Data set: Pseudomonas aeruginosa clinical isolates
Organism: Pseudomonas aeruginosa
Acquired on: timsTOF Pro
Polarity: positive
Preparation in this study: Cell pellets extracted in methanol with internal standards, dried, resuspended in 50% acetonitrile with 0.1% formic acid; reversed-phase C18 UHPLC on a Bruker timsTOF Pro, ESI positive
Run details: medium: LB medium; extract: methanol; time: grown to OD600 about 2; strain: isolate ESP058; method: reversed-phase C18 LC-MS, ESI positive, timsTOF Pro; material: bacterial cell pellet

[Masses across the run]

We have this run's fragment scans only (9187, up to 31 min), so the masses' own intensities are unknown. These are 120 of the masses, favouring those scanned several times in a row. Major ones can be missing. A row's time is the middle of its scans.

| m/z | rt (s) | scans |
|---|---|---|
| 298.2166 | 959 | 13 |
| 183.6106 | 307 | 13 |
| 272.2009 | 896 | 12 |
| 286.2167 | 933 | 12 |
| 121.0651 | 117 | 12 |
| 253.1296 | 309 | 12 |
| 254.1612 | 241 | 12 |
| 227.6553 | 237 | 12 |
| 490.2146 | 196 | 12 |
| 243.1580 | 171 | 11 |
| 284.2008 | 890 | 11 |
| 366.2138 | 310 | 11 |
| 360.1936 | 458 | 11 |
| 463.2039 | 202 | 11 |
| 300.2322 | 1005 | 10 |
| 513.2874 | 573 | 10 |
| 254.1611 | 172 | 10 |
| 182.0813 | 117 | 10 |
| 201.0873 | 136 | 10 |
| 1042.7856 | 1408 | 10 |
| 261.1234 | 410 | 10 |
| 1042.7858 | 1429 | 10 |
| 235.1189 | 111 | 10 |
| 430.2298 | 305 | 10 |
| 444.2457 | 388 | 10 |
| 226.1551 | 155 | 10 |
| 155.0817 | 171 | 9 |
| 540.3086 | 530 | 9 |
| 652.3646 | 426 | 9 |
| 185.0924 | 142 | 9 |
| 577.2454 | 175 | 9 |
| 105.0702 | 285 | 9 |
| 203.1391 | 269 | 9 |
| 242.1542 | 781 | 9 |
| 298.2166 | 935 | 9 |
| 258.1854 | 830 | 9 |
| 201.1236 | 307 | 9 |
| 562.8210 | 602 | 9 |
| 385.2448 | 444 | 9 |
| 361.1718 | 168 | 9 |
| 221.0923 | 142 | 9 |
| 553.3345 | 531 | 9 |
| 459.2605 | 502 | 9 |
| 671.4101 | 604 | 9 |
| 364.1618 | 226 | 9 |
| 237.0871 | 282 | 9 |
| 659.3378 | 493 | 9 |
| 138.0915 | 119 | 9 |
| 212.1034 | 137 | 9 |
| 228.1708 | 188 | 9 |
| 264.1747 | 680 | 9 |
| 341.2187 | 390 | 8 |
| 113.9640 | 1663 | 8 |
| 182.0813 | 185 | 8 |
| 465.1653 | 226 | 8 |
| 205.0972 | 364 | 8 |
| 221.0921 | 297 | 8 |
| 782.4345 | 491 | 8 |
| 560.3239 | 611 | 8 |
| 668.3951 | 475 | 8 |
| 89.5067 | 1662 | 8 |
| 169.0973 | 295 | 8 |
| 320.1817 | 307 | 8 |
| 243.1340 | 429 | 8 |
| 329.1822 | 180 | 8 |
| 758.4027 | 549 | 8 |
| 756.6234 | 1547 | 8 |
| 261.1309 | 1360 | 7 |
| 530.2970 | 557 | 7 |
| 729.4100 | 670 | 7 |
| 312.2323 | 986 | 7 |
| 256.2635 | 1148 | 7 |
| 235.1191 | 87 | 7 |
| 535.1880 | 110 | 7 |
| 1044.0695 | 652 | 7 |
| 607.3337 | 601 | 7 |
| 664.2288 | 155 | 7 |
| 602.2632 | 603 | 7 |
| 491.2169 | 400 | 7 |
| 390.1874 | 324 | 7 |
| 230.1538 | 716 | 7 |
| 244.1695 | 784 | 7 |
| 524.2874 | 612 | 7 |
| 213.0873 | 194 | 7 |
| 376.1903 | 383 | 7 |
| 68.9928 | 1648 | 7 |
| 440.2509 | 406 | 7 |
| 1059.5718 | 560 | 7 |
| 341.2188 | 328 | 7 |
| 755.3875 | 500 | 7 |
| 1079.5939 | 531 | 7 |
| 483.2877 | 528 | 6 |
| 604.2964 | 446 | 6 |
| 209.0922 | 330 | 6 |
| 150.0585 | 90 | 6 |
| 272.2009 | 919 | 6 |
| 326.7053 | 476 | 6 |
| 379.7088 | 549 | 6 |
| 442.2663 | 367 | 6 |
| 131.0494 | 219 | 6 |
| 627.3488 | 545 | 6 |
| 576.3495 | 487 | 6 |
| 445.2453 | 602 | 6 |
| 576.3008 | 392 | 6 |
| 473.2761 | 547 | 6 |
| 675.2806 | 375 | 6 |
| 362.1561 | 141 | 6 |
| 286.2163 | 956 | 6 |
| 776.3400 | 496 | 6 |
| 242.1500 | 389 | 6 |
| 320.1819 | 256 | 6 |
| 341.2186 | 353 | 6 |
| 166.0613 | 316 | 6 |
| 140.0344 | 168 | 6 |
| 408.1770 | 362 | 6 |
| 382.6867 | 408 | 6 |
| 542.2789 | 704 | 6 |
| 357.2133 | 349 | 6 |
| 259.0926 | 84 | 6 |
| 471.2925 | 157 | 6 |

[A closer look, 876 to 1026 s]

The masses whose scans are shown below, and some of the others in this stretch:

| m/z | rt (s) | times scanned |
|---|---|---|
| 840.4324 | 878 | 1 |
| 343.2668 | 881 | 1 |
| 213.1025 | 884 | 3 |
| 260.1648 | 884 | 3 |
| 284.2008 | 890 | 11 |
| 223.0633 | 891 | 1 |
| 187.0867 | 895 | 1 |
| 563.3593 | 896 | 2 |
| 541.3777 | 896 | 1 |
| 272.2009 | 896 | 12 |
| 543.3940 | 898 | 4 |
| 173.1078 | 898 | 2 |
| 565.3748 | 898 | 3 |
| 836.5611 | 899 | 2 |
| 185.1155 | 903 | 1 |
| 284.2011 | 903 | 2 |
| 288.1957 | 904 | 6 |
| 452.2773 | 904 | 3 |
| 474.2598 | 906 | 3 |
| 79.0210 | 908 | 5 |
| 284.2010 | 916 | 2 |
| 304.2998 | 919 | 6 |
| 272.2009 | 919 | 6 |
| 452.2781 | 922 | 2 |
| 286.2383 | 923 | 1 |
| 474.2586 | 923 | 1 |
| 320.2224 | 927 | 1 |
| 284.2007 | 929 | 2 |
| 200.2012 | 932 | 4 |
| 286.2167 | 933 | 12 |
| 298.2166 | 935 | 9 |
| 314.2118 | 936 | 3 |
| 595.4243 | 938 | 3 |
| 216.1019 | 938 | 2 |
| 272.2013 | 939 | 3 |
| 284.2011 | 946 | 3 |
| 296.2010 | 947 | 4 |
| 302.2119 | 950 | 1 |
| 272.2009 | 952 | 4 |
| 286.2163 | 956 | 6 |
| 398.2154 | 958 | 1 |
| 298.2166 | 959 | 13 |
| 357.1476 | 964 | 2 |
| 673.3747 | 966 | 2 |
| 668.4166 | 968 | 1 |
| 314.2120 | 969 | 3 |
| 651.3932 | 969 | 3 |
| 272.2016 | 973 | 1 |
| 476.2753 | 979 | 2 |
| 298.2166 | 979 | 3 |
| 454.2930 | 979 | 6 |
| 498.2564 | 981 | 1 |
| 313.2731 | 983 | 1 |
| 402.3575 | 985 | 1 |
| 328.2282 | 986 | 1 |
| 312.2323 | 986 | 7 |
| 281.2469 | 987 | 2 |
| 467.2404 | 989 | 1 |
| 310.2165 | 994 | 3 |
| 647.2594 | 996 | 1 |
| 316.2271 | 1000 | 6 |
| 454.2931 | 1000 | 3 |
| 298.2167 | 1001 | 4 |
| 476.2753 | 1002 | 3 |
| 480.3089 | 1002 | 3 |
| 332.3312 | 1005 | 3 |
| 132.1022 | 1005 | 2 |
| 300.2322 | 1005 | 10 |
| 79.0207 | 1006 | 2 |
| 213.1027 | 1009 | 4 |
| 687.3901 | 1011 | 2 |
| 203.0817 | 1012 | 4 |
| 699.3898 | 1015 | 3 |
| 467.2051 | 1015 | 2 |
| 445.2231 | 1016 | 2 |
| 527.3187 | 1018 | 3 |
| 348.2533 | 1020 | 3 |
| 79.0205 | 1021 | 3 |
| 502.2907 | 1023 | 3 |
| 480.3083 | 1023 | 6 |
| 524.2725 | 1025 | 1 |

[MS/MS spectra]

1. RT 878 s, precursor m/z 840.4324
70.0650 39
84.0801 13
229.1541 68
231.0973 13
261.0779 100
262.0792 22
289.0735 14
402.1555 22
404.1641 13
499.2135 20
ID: Small ions: 84.0801 C5H10N+, 70.0650 C4H8N+. Commonly read as 70.0650 (proline immonium), though other structures fit. No confident formula. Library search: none.

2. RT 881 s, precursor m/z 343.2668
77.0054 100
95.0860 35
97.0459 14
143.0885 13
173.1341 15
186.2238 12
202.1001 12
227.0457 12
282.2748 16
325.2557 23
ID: Ion formula probably C20H39O2S+.
Assigned peaks:
- 325.2557 C20H37OS+
- 143.0885 C8H15S+
- 95.0860 C7H11+
- 77.0054 C2H5OS+

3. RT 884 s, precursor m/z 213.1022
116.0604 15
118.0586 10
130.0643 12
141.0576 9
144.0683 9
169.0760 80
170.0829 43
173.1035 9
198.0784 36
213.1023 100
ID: [M+H]+ of C13H12N2O; best candidate, uncertain: Harmine, COc1ccc2c(c1)[nH]c1c(C)nccc12. A better scan would help confirm this.
Assigned peaks:
- 213.1023 C13H13N2O+ precursor
- 198.0784 C12H10N2O+•
- 169.0760 C11H9N2+
- 144.0683 C9H8N2+•
- 141.0576 C10H7N+•
Structure candidates for C13H12N2O [M+H]+, most likely first:
- Harmine, COc1ccc2c(c1)[nH]c1c(C)nccc12 (0.63)
- 4-Methoxy-1-methyl-9h-pyrido[3,4-b]indole, COc1cnc(C)c2[nH]c3ccccc3c12 (0.11)
- 6-Methoxyharman, COc1ccc2[nH]c3c(C)nccc3c2c1 (0.07)
- something else (0.19)

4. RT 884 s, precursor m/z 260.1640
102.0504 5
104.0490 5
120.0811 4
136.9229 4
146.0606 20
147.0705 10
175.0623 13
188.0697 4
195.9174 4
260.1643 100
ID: [M+H]+ of C16H21NO2; probably 2-heptyl-3-hydroxy-4(1H)-Quinolone, CCCCCCCc1nc2ccccc2c(O)c1O or a near isomer.

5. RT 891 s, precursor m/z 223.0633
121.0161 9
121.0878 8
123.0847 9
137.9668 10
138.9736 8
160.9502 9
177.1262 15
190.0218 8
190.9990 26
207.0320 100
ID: Ion formula probably C9H19S3+. A better scan would help confirm this.

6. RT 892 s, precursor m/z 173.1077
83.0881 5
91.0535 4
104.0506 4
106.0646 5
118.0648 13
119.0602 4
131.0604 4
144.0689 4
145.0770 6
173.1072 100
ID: Composition C11H13N2+; not identified further.
Assigned peaks:
- 173.1072 C11H13N2+ precursor
- 145.0770 C9H9N2+
- 144.0689 C9H8N2+•
- 131.0604 C8H7N2+
- 119.0602 C7H7N2+
- 118.0648 C8H8N+
- 106.0646 C7H8N+
- 91.0535 C7H7+

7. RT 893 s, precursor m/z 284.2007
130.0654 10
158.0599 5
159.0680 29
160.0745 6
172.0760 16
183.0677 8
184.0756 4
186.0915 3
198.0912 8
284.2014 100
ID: C19H26NO+; most likely C19H25NO as [M+H]+. No structure assigned. Likely class: Quinolines and derivatives.
Assigned peaks:
- 284.2014 C19H26NO+ precursor
- 198.0912 C13H12NO+
- 186.0915 C12H12NO+
- 184.0756 C12H10NO+
- 172.0760 C11H10NO+
- 159.0680 C10H9NO+•
- 158.0599 C10H8NO+
- 130.0654 C9H8N+

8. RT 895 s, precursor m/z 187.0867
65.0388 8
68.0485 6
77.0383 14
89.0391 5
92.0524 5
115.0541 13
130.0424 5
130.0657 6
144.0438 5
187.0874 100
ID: C11H11N2O+; most likely C11H10N2O as [M+H]+. No structure assigned.
Assigned peaks:
- 187.0874 C11H11N2O+ precursor
- 144.0438 C9H6NO+
- 130.0657 C9H8N+
- 130.0424 C9H6O+•
- 115.0541 C9H7+
- 89.0391 C7H5+
- 77.0383 C6H5+
- 65.0388 C5H5+

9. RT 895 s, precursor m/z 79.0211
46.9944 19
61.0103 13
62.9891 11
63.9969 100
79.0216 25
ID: Likely Dimethyl sulfoxide, C[S+](C)[O-] (C2H6OS, [M+H]+). A better scan would help confirm this.
Assigned peaks:
- 79.0216 C2H7OS+ precursor
- 62.9891 CH3OS+
- 61.0103 C2H5S+
- 46.9944 CH3S+
Structure candidates for C2H6OS [M+H]+, most likely first:
- Dimethyl sulfoxide, C[S+](C)[O-] (0.84)
- something else (0.16)

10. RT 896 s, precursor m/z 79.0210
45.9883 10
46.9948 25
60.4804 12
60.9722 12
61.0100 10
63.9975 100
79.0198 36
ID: Likely Dimethyl sulfoxide, C[S+](C)[O-] (C2H6OS, [M+H]+).
Assigned peaks:
- 61.0100 C2H5S+
- 46.9948 CH3S+
Structure candidates for C2H6OS [M+H]+, most likely first:
- Dimethyl sulfoxide, C[S+](C)[O-] (0.76)
- something else (0.24)

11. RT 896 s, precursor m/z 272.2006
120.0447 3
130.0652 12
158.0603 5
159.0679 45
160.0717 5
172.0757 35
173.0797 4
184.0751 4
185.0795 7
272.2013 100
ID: Likely 2-Nonylquinolin-4(1h)-One, CCCCCCCCCc1cc(=O)c2ccccc2[nH]1 (C18H25NO, [M+H]+). Likely class: Quinolines and derivatives.
Assigned peaks:
- 272.2013 C18H26NO+ precursor
- 172.0757 C11H10NO+ from *CCc1cc(=O)c2ccccc2[nH]1
- 159.0679 C10H9NO+•
- 158.0603 C10H8NO+ from *Cc1cc(=O)c2ccccc2[nH]1
- 130.0652 C9H8N+
- 120.0447 C7H6NO+
Structure candidates for C18H25NO [M+H]+, most likely first:
- 2-Nonylquinolin-4(1h)-One, CCCCCCCCCc1cc(=O)c2ccccc2[nH]1 (0.75)
- something else (0.25)

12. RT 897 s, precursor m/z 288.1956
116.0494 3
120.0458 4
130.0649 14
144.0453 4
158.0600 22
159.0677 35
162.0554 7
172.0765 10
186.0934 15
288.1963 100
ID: Composition C18H26NO2+; not identified further. Likely class: Quinolines and derivatives.
Assigned peaks:
- 288.1963 C18H26NO2+ precursor
- 172.0765 C11H10NO+
- 162.0554 C9H8NO2+
- 159.0677 C10H9NO+•
- 158.0600 C10H8NO+
- 144.0453 C9H6NO+
- 130.0649 C9H8N+
- 116.0494 C8H6N+

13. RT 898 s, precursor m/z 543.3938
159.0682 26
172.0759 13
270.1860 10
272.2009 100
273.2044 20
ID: Elutes with scan 11, and together they fit one molecule, C18H25NO, as [M+H]+ there and [2M+H]+ here. The ion is then C36H51N2O2+.
Assigned peaks:
- 272.2009 C18H26NO+
- 270.1860 C18H24NO+
- 172.0759 C11H10NO+
- 159.0682 C10H9NO+•

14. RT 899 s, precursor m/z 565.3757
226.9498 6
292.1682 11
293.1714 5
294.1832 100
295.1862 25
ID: Comes out with scan 11, and the two masses fit one molecule, C18H25NO, as [M+H]+ there and [2M+Na]+ here. So this ion is probably C36H50N2NaO2+.
Assigned peaks:
- 294.1832 C18H25NNaO+
- 292.1682 C18H23NNaO+

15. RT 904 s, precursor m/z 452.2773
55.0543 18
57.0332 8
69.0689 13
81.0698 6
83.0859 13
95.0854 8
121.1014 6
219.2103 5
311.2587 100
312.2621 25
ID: LPE 16:1, C21H42NO7P, [M+H]+; lysophosphatidylethanolamine by its class-specific fragments. Double-bond position and branching are not determined.
Assigned peaks:
- 311.2587 C19H35O3+
- 219.2103 C16H27+
- 121.1014 C9H13+
- 95.0854 C7H11+
- 83.0859 C6H11+
- 81.0698 C6H9+
- 57.0332 C3H5O+
- 55.0543 C4H7+

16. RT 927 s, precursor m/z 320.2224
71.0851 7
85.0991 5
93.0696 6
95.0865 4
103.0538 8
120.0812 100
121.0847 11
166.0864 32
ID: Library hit: Phe-C10:0; C19H29NO3; [M+H]+; CCCCCCCCCC(=O)NC(Cc1ccccc1)C(=O)O. Stereochemistry is not determined.
Assigned peaks:
- 166.0864 C9H12NO2+ from *NC(Cc1ccccc1)C(=O)O
- 120.0812 C8H10N+ phenylalanine immonium
- 103.0538 C8H7+
- 95.0865 C7H11+
- 71.0851 C5H11+ from *CCCCC

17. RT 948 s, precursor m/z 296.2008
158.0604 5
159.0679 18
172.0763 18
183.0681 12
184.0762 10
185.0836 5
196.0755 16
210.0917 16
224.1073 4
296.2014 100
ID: The ion is best explained as C20H26NO+.
Assigned peaks:
- 296.2014 C20H26NO+ precursor
- 224.1073 C15H14NO+
- 210.0917 C14H12NO+
- 196.0755 C13H10NO+
- 185.0836 C12H11NO+•
- 184.0762 C12H10NO+
- 183.0681 C12H9NO+•
- 172.0763 C11H10NO+
- 159.0679 C10H9NO+•
- 158.0604 C10H8NO+

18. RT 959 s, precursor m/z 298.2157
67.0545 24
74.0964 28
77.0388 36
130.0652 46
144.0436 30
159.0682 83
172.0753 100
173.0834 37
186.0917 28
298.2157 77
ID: Composition C20H28NO+; not identified further. Likely class: Quinolines and derivatives.
Assigned peaks:
- 298.2157 C20H28NO+ precursor
- 186.0917 C12H12NO+
- 173.0834 C11H11NO+•
- 172.0753 C11H10NO+
- 159.0682 C10H9NO+•
- 144.0436 C9H6NO+
- 130.0652 C9H8N+
- 77.0388 C6H5+
- 74.0964 C4H12N+
- 67.0545 C5H7+

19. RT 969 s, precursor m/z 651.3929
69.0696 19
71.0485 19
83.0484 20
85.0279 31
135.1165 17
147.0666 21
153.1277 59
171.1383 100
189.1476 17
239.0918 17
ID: C32H59O13+; most likely C32H58O13 as [M+H]+. No structure assigned.
Assigned peaks:
- 239.0918 C12H15O5+
- 171.1383 C10H19O2+
- 153.1277 C10H17O+
- 135.1165 C10H15+
- 85.0279 C4H5O2+
- 83.0484 C5H7O+
- 71.0485 C4H7O+
- 69.0696 C5H9+
Structure candidates for C32H58O13 [M+H]+, most likely first:
- Rha-Rha-C10-C10, CCCCCCCC(CC(=O)O)OC(=O)CC(CCCCCCC)OC1OC(C)C(O)C(O)C1OC1OC(C)C(O)C(O)C1O (0.20)
- CCCCCCCC(CC(=O)O)OC(=O)CC(CCCCCCC)OC1OC(C)C(O)C(OC2OC(C)C(O)C(O)C2O)C1O (0.05)
- something else (0.75)

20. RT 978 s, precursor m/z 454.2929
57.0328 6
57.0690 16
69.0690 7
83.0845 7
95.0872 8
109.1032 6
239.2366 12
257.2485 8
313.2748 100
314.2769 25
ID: LPE 16:0, C21H44NO7P, [M+H]+; lysophosphatidylethanolamine by its class-specific fragments.
Assigned peaks:
- 313.2748 C19H37O3+
- 257.2485 C16H33O2+
- 239.2366 C16H31O+
- 69.0690 C5H9+
- 57.0690 C4H9+
- 57.0328 C3H5O+

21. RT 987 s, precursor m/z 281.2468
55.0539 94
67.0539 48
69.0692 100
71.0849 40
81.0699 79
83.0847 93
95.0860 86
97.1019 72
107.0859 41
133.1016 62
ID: Composition C18H33O2+; not identified further. Likely class: Fatty Acyls.
Assigned peaks:
- 133.1016 C10H13+
- 107.0859 C8H11+
- 97.1019 C7H13+
- 95.0860 C7H11+
- 83.0847 C6H11+
- 81.0699 C6H9+
- 71.0849 C5H11+
- 69.0692 C5H9+
- 67.0539 C5H7+
- 55.0539 C4H7+

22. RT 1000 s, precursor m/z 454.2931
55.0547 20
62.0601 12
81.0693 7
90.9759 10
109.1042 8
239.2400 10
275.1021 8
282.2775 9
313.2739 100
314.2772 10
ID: [M+H]+ of LPE 16:0, C21H44NO7P (rule-based lipid annotation). Branching and the place of the chain on the backbone are not determined.
Assigned peaks:
- 313.2739 C19H37O3+
- 81.0693 C6H9+
- 62.0601 C2H8NO+
- 55.0547 C4H7+

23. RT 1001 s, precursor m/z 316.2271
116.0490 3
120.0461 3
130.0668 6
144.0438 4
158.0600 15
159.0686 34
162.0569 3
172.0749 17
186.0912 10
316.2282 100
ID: C20H30NO2+; most likely C20H29NO2 as [M+H]+. No structure assigned. Likely class: Quinolines and derivatives.
Assigned peaks:
- 316.2282 C20H30NO2+ precursor
- 186.0912 C12H12NO+
- 172.0749 C11H10NO+
- 159.0686 C10H9NO+•
- 158.0600 C10H8NO+
- 144.0438 C9H6NO+
- 116.0490 C8H6N+
Structure candidates for C20H29NO2 [M+H]+, most likely first:
- 1-hydroxy-2-undecylquinolin-4-one, CCCCCCCCCCCc1cc(=O)c2ccccc2n1O (0.46)
- something else (0.54)

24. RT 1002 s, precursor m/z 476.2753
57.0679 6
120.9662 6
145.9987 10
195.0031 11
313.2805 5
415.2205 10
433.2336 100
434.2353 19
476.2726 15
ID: Appears at about the same time as scan 22, and the two masses fit one molecule, C21H44NO7P, as [M+H]+ there and [M+Na]+ here. [M+Na]+ of C21H44NO7P. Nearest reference: LPE 16:0; the fit is partial. Compound class: lysophosphatidylethanolamine.
Assigned peaks:
- 476.2726 C21H44NNaO7P+ precursor
- 433.2336 C19H39NaO7P+
- 415.2205 C19H37NaO6P+
- 195.0031 C3H9NaO6P+
- 145.9987 C2H6NNaO3P+

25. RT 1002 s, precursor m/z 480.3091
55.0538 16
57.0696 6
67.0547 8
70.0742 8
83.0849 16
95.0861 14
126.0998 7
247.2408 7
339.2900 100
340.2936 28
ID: lysophosphatidylethanolamine; LPE 18:1; C23H46NO7P; [M+H]+. Double-bond position and branching are not determined.
Assigned peaks:
- 339.2900 C21H39O3+
- 95.0861 C7H11+
- 83.0849 C6H11+
- 67.0547 C5H7+
- 57.0696 C4H9+
- 55.0538 C4H7+

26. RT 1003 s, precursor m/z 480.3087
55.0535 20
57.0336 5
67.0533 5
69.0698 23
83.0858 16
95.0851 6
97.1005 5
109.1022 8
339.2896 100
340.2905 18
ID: [M+H]+ of LPE 18:1, C23H46NO7P (rule-based lipid annotation). The chain is known only by its carbons and double bonds.
Assigned peaks:
- 339.2896 C21H39O3+
- 109.1022 C8H13+
- 97.1005 C7H13+
- 95.0851 C7H11+
- 83.0858 C6H11+
- 69.0698 C5H9+
- 57.0336 C3H5O+
- 55.0535 C4H7+

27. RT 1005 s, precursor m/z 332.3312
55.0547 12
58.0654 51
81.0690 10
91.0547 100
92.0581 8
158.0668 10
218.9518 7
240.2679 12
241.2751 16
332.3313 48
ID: [M]+ of C23H42N: Benzyl-dimethyl-tetradecylammonium, CCCCCCCCCCCCCC[N+](C)(C)Cc1ccccc1, or an isomer much like it. Likely class: Benzene and substituted derivatives.
Assigned peaks:
- 332.3313 C23H42N+ precursor
- 240.2679 C16H34N+
- 91.0547 C7H7+
- 81.0690 C6H9+
- 58.0654 C3H8N+
- 55.0547 C4H7+

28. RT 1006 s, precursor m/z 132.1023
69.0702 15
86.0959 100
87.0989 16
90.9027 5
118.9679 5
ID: C6H14NO2+; most likely C6H13NO2 as [M+H]+. No structure assigned. Likely class: Carboxylic acids and derivatives.
Assigned peaks:
- 86.0959 C5H12N+
- 69.0702 C5H9+
Structure candidates for C6H13NO2 [M+H]+, most likely first:
- 2-(propylamino)propanoic acid, CCCNC(C)C(=O)O (0.05)
- Leucine, CC(C)CC(N)C(=O)O (0.05)
- something else (0.90)

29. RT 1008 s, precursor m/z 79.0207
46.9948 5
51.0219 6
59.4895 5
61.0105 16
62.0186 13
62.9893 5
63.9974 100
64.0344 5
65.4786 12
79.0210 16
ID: Likely Dimethyl sulfoxide, C[S+](C)[O-] (C2H6OS, [M+H]+).
Assigned peaks:
- 79.0210 C2H7OS+ precursor
- 62.9893 CH3OS+
- 61.0105 C2H5S+
- 46.9948 CH3S+
Structure candidates for C2H6OS [M+H]+, most likely first:
- Dimethyl sulfoxide, C[S+](C)[O-] (0.77)
- something else (0.23)

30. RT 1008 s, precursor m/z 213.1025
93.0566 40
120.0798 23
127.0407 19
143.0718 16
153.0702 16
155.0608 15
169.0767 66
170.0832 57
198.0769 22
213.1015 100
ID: C13H13N2O+; most likely C13H12N2O as [M+H]+. No structure assigned.
Assigned peaks:
- 213.1015 C13H13N2O+ precursor
- 170.0832 C11H10N2+•
- 169.0767 C11H9N2+
- 155.0608 C10H7N2+
- 153.0702 C12H9+
- 93.0566 C6H7N+•
Structure candidates for C13H12N2O [M+H]+, most likely first:
- Harmine, COc1ccc2c(c1)[nH]c1c(C)nccc12 (0.34)
- 6-Methoxyharman, COc1ccc2[nH]c3c(C)nccc3c2c1 (0.16)
- CCc1[nH]ccc2c1[nH]c1cc(=O)ccc12 (in silico) (0.03)
- something else (0.47)

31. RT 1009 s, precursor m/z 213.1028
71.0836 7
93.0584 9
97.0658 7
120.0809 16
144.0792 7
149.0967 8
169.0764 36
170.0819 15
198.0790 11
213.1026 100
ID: [M+H]+ of C13H12N2O; a weak lead is Harmine, COc1ccc2c(c1)[nH]c1c(C)nccc12 or something close to it.

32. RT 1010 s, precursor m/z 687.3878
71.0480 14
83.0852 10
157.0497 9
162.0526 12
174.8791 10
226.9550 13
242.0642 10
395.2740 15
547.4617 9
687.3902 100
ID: Ion formula probably C40H56NaO8+. A better scan would help confirm this.

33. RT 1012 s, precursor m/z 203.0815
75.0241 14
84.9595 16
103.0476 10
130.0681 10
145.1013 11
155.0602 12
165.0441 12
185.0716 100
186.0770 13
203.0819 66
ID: Likely Vasicinone, O=c1c2ccccc2nc2n1CCC2O (C11H10N2O2, [M+H]+).
Assigned peaks:
- 203.0819 C11H11N2O2+ precursor
- 185.0716 C11H9N2O+
- 155.0602 C10H7N2+
Structure candidates for C11H10N2O2 [M+H]+, most likely first:
- Vasicinone, O=c1c2ccccc2nc2n1CCC2O (0.84)
- something else (0.16)

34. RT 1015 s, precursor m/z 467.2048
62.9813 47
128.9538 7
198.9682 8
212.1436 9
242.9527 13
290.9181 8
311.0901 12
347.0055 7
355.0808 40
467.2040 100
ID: Ion formula probably C25H32NaO7+. A better scan would help confirm this.

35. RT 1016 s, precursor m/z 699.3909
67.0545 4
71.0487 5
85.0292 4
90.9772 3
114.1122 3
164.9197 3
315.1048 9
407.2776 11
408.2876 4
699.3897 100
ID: Ion formula probably C34H60NaO13+. This ion alone may not settle the call.
Assigned peaks:
- 699.3897 C34H60NaO13+ precursor
- 408.2876 C24H40O5+•
- 315.1048 C12H20NaO8+
- 85.0292 C4H5O2+
- 71.0487 C4H7O+
- 67.0545 C5H7+

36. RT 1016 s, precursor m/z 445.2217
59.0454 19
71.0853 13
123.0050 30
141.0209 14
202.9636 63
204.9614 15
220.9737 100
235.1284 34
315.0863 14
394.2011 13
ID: [M+Na]+ of C20H38O7S; a weak lead is Docusate, CCCCC(CC)COC(=O)CC(C(=O)OCC(CC)CCCC)S(=O)(=O)O or something close to it. Likely class: Fatty Acyls.
Assigned peaks:
- 315.0863 C12H20NaO6S+
- 220.9737 C4H6NaO7S+
- 141.0209 C3H9O4S+
- 123.0050 C4H4NaO3+
- 71.0853 C5H11+
Structure candidates for C20H38O7S [M+Na]+, most likely first:
- Docusate, CCCCC(CC)COC(=O)CC(C(=O)OCC(CC)CCCC)S(=O)(=O)O (0.43)
- something else (0.57)

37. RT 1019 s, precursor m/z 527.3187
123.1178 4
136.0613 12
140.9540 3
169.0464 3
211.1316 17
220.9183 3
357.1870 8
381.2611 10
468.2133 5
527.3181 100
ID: [M+Na]+ of C26H48O9; a weak lead is Rha-C10-C10, CCCCCCCC(CC(=O)O)OC(=O)CC(CCCCCCC)OC1OC(C)C(O)C(O)C1O or something close to it.

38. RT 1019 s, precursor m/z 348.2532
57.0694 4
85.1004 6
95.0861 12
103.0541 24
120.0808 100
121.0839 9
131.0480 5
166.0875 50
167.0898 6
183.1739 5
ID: [M+H]+ of N-Dodecanoylphenylalanine (C21H33NO3); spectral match. CCCCCCCCCCCC(=O)NC(Cc1ccccc1)C(=O)O The spectrum does not place double bonds or branches.
Assigned peaks:
- 120.0808 C8H10N+
- 103.0541 C8H7+
- 95.0861 C7H11+

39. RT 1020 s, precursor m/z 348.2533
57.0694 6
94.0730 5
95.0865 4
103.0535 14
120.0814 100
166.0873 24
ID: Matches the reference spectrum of N-Dodecanoylphenylalanine. Formula C21H33NO3, ion [M+H]+, structure CCCCCCCCCCCC(=O)NC(Cc1ccccc1)C(=O)O. Chain isomers are possible.
Assigned peaks:
- 166.0873 C9H12NO2+
- 120.0814 C8H10N+
- 103.0535 C8H7+
- 95.0865 C7H11+
- 57.0694 C4H9+

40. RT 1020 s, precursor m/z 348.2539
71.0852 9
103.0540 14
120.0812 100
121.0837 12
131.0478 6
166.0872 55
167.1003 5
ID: Level 2: N-Dodecanoylphenylalanine | C21H33NO3 | [M+H]+ | CCCCCCCCCCCC(=O)NC(Cc1ccccc1)C(=O)O The spectrum does not place double bonds or branches.
Assigned peaks:
- 166.0872 C9H12NO2+
- 120.0812 C8H10N+
- 103.0540 C8H7+

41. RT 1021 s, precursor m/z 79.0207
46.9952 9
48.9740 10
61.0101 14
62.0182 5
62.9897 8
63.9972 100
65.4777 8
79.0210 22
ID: Likely Dimethyl sulfoxide, C[S+](C)[O-] (C2H6OS, [M+H]+).
Assigned peaks:
- 79.0210 C2H7OS+ precursor
- 62.9897 CH3OS+
- 61.0101 C2H5S+
- 48.9740 HOS+
- 46.9952 CH3S+
Structure candidates for C2H6OS [M+H]+, most likely first:
- Dimethyl sulfoxide, C[S+](C)[O-] (0.78)
- something else (0.22)

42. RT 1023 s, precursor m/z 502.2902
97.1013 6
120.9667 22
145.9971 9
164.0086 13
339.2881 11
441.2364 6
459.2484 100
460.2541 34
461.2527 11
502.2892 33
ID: C23H46NNaO7P+; most likely C23H46NO7P as [M+Na]+. No structure assigned. Likely class: Glycerophospholipids.
Assigned peaks:
- 502.2892 C23H46NNaO7P+ precursor
- 459.2484 C21H41NaO7P+
- 441.2364 C21H39NaO6P+
- 164.0086 C2H8NNaO4P+
- 145.9971 C2H6NNaO3P+
- 97.1013 C7H13+

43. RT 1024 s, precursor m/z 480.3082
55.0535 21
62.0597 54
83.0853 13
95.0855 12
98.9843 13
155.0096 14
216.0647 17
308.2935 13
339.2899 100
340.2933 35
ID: Elutes with scan 42, and the two masses fit one molecule, C23H46NO7P, as [M+Na]+ there and [M+H]+ here. Fragments are those of a lysophosphatidylethanolamine. Mass fits LPE 18:1, C23H46NO7P, as [M+H]+.
Assigned peaks:
- 339.2899 C21H39O3+
- 155.0096 C3H8O5P+
- 98.9843 H4O4P+
- 95.0855 C7H11+
- 83.0853 C6H11+
- 62.0597 C2H8NO+
- 55.0535 C4H7+

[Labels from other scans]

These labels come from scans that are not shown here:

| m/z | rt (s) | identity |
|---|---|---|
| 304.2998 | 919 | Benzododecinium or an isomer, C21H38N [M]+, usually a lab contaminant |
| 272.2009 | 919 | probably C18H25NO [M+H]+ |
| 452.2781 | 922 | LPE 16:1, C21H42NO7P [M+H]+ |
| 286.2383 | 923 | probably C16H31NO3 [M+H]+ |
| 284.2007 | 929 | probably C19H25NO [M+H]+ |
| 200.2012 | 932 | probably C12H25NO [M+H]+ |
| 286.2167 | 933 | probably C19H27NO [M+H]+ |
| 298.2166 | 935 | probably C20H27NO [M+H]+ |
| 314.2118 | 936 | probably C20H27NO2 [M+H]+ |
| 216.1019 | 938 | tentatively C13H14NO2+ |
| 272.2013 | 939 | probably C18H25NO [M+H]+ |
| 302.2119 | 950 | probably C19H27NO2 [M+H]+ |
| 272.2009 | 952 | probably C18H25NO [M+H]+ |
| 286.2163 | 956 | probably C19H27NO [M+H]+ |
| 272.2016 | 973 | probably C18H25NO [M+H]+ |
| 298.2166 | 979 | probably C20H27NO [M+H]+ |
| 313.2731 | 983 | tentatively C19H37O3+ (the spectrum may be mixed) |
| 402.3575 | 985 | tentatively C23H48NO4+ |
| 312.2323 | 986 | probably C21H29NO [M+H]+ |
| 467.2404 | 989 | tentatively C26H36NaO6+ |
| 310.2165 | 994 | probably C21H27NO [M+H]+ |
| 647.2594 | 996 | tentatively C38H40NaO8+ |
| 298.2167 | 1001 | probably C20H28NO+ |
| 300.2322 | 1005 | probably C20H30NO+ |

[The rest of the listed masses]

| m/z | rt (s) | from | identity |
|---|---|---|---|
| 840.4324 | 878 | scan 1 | unassigned |
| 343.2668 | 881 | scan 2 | tentatively C20H39O2S+ |
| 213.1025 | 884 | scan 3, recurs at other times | tentatively Harmine, C13H12N2O [M+H]+ (perhaps background, or a peak's tail) |
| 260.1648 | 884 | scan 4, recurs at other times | likely 2-heptyl-3-hydroxy-4(1H)-Quinolone or an isomer, C16H21NO2 [M+H]+ (perhaps background, or a peak's tail) |
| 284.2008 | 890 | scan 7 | probably C19H25NO [M+H]+ |
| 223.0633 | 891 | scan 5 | tentatively C9H19S3+ |
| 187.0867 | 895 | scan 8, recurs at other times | probably C11H10N2O [M+H]+ (perhaps background, or a peak's tail) |
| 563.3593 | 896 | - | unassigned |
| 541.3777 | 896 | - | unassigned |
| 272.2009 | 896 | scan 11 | likely 2-Nonylquinolin-4(1h)-One, C18H25NO [M+H]+ |
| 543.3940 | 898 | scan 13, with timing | probably [2M+H]+ of the molecule that gives 272.2009 (likely 2-Nonylquinolin-4(1h)-One) |
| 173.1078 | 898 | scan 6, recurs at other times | C11H13N2+ (perhaps background, or a peak's tail) |
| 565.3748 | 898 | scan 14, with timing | probably [2M+Na]+ of the molecule that gives 272.2009 (likely 2-Nonylquinolin-4(1h)-One) |
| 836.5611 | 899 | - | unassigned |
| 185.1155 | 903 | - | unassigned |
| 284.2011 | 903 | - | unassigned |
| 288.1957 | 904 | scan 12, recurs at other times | C18H26NO2+ (perhaps background, or a peak's tail) |
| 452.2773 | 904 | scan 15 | LPE 16:1, C21H42NO7P [M+H]+ |
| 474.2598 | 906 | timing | probably [M+Na]+ of the molecule that gives 452.2773 (LPE 16:1) |
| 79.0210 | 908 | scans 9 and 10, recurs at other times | likely Dimethyl sulfoxide, C2H6OS [M+H]+, usually a lab contaminant (perhaps background, or a peak's tail) |
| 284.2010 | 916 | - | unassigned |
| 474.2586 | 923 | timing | probably [M+Na]+ of the molecule that gives 452.2781 (LPE 16:1) |
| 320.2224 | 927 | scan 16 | putatively Phe-C10:0, C19H29NO3 [M+H]+ |
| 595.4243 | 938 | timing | probably [2M+H]+ of the molecule that gives 298.2166 (C20H27NO) |
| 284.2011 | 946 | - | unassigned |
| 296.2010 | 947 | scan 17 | C20H26NO+ |
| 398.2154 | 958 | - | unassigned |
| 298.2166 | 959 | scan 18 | C20H28NO+ |
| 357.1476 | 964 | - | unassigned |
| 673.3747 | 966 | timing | probably [M+Na]+ of the molecule that gives 651.3932 (C32H58O13) |
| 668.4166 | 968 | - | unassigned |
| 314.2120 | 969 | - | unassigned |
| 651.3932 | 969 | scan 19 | probably C32H58O13 [M+H]+ |
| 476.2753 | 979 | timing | probably [M+Na]+ of the molecule that gives 454.2930 (LPE 16:0) |
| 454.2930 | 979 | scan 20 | LPE 16:0, C21H44NO7P [M+H]+ |
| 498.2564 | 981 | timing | probably [M+2Na-H]+ of the molecule that gives 454.2930 (LPE 16:0) |
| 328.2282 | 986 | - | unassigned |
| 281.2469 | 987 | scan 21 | C18H33O2+ |
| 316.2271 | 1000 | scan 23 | probably C20H29NO2 [M+H]+ |
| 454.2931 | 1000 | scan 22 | LPE 16:0, C21H44NO7P [M+H]+ |
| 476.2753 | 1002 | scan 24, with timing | probably [M+Na]+ of the molecule that gives 454.2931 (LPE 16:0) |
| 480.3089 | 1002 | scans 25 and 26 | LPE 18:1, C23H46NO7P [M+H]+ |
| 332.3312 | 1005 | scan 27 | Benzyl-dimethyl-tetradecylammonium or an isomer, C23H42N [M]+, usually a lab contaminant |
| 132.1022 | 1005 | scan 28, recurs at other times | probably C6H13NO2 [M+H]+ (perhaps background, or a peak's tail) |
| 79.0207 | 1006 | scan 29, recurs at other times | likely Dimethyl sulfoxide, C2H6OS [M+H]+, usually a lab contaminant (perhaps background, or a peak's tail) |
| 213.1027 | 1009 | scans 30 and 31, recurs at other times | tentatively Harmine or an isomer, C13H12N2O [M+H]+ (perhaps background, or a peak's tail) |
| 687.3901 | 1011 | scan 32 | tentatively C40H56NaO8+ |
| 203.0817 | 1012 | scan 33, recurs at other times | likely Vasicinone, C11H10N2O2 [M+H]+ (perhaps background, or a peak's tail) |
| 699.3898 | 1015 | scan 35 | tentatively C34H60NaO13+ |
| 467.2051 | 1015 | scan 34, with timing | tentatively C25H32NaO7+, though it may just be [M+2Na-H]+ of the molecule that gives 445.2231 (tentatively Docusate or an isomer), usually a lab contaminant |
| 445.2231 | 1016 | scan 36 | tentatively Docusate or an isomer, C20H38O7S [M+Na]+, usually a lab contaminant |
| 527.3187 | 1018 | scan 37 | tentatively Rha-C10-C10 or an isomer, C26H48O9 [M+Na]+ |
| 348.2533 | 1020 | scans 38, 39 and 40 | putatively N-Dodecanoylphenylalanine or an isomer, C21H33NO3 [M+H]+ |
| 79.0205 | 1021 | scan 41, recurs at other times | likely Dimethyl sulfoxide, C2H6OS [M+H]+, usually a lab contaminant (perhaps background, or a peak's tail) |
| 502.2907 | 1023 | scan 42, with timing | probably [M+Na]+ of the molecule that gives 480.3083 (LPE 18:1) |
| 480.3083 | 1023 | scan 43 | LPE 18:1, C23H46NO7P [M+H]+ |
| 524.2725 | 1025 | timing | probably [M+2Na-H]+ of the molecule that gives 480.3083 (LPE 18:1) |

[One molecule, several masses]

- At 896 s, 3 masses probably come from one molecule, likely 2-Nonylquinolin-4(1h)-One (C18H25NO): 272.2009 [M+H]+, 543.3940 [2M+H]+ and 565.3748 [2M+Na]+.
- At 904 s, 2 masses probably come from one molecule, LPE 16:1 (C21H42NO7P): 452.2773 [M+H]+ and 474.2598 [M+Na]+.
- At 922 s, 2 masses probably come from one molecule, LPE 16:1 (C21H42NO7P): 452.2781 [M+H]+ and 474.2586 [M+Na]+.
- At 935 s, 2 masses probably come from one molecule, C20H27NO: 298.2166 [M+H]+ and 595.4243 [2M+H]+.
- At 969 s, 2 masses probably come from one molecule, C32H58O13: 651.3932 [M+H]+ and 673.3747 [M+Na]+.
- At 979 s, 3 masses probably come from one molecule, LPE 16:0 (C21H44NO7P): 454.2930 [M+H]+, 476.2753 [M+Na]+ and 498.2564 [M+2Na-H]+.
- At 1000 s, 2 masses probably come from one molecule, LPE 16:0 (C21H44NO7P): 454.2931 [M+H]+ and 476.2753 [M+Na]+.
- At 1023 s, 3 masses probably come from one molecule, LPE 18:1 (C23H46NO7P): 480.3083 [M+H]+, 502.2907 [M+Na]+ and 524.2725 [M+2Na-H]+.